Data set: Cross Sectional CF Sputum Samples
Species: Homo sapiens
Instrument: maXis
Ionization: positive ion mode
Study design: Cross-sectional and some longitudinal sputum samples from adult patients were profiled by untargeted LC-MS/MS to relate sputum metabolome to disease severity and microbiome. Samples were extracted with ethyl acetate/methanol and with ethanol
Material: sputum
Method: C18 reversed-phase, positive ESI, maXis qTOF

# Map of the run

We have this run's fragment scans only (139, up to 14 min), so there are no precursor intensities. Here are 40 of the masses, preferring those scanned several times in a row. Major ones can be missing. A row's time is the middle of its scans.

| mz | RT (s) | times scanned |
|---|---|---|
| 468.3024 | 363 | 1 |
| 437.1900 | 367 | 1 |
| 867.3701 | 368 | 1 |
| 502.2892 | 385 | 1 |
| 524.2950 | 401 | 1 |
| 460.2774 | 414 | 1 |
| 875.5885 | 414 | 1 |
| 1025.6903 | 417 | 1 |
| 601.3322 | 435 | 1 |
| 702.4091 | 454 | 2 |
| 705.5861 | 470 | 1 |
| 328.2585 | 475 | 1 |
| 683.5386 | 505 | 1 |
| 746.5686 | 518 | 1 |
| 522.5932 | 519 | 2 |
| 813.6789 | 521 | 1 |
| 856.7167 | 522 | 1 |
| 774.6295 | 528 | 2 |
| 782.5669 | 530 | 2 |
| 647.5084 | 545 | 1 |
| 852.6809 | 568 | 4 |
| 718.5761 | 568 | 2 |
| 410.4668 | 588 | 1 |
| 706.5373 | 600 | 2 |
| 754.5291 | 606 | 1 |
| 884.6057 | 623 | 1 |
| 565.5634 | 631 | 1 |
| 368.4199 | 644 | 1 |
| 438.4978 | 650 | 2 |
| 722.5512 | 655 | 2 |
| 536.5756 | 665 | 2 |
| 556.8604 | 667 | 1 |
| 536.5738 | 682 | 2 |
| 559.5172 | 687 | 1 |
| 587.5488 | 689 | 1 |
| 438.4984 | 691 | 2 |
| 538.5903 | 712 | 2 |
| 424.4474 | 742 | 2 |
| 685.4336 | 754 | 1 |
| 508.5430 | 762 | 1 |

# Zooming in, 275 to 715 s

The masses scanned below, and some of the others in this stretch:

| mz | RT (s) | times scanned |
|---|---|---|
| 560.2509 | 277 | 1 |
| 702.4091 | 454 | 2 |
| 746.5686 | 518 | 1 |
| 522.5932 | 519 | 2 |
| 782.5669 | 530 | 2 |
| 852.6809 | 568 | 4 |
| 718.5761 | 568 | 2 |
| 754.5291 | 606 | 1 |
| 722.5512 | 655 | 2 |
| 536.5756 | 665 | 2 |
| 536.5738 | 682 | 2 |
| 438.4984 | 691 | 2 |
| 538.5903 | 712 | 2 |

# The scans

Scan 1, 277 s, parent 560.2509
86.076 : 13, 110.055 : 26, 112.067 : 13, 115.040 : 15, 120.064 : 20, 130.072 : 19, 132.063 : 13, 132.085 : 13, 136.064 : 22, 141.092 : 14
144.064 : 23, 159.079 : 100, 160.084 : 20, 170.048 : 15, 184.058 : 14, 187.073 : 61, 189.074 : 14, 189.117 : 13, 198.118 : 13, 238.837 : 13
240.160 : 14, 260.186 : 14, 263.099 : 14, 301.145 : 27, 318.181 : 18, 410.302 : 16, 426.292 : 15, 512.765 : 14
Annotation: Formula: undetermined. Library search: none.

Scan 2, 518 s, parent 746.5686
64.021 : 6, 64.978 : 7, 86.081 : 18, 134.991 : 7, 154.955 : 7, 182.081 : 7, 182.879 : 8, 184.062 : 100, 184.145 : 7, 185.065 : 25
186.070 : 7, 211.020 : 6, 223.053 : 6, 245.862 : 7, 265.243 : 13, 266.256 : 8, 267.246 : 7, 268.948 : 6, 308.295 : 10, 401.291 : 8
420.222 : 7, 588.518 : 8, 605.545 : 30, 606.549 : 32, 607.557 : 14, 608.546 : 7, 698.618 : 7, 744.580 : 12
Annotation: Ion formula probably C41H81NO8P+.

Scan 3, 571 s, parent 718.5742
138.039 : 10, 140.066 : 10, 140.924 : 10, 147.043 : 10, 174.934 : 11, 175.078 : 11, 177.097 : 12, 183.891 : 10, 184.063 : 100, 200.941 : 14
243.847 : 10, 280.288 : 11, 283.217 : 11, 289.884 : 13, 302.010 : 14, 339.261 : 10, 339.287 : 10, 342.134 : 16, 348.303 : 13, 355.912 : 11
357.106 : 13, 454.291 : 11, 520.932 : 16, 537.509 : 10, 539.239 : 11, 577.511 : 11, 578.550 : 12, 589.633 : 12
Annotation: Ion formula probably C40H81NO7P+. This scan alone may not settle the call. Much of the strong signal is not assigned to this ion.

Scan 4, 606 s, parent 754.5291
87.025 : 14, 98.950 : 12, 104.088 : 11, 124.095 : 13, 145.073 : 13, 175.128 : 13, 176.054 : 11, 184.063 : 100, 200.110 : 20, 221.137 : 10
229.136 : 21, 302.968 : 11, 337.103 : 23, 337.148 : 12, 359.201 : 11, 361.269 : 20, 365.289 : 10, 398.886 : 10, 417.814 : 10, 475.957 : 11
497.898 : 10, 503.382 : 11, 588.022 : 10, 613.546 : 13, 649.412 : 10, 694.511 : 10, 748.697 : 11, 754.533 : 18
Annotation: Neutral losses: C2H4O2 to 694.511. Formula: undetermined. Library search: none.

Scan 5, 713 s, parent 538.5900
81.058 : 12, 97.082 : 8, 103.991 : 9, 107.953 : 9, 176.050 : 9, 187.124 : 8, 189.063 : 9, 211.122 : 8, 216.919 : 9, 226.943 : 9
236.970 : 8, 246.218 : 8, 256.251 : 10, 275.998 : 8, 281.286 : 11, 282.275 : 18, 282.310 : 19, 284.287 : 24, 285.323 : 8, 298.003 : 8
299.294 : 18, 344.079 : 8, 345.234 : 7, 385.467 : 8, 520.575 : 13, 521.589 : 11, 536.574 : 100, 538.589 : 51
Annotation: Ion formula probably C36H76NO+.

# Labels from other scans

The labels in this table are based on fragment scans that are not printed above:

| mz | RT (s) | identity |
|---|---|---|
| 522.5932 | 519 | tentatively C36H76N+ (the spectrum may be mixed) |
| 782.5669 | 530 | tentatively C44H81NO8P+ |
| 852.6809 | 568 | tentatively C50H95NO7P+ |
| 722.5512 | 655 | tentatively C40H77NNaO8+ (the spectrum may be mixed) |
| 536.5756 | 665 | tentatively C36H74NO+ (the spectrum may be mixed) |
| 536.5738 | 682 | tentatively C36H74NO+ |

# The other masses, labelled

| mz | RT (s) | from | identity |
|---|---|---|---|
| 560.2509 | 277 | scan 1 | unknown |
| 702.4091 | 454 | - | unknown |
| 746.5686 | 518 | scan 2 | tentatively C41H81NO8P+ |
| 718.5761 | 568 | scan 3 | tentatively C40H81NO7P+ (the spectrum may be mixed) |
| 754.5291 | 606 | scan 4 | unknown |
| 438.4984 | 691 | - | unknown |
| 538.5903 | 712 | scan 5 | tentatively C36H76NO+ |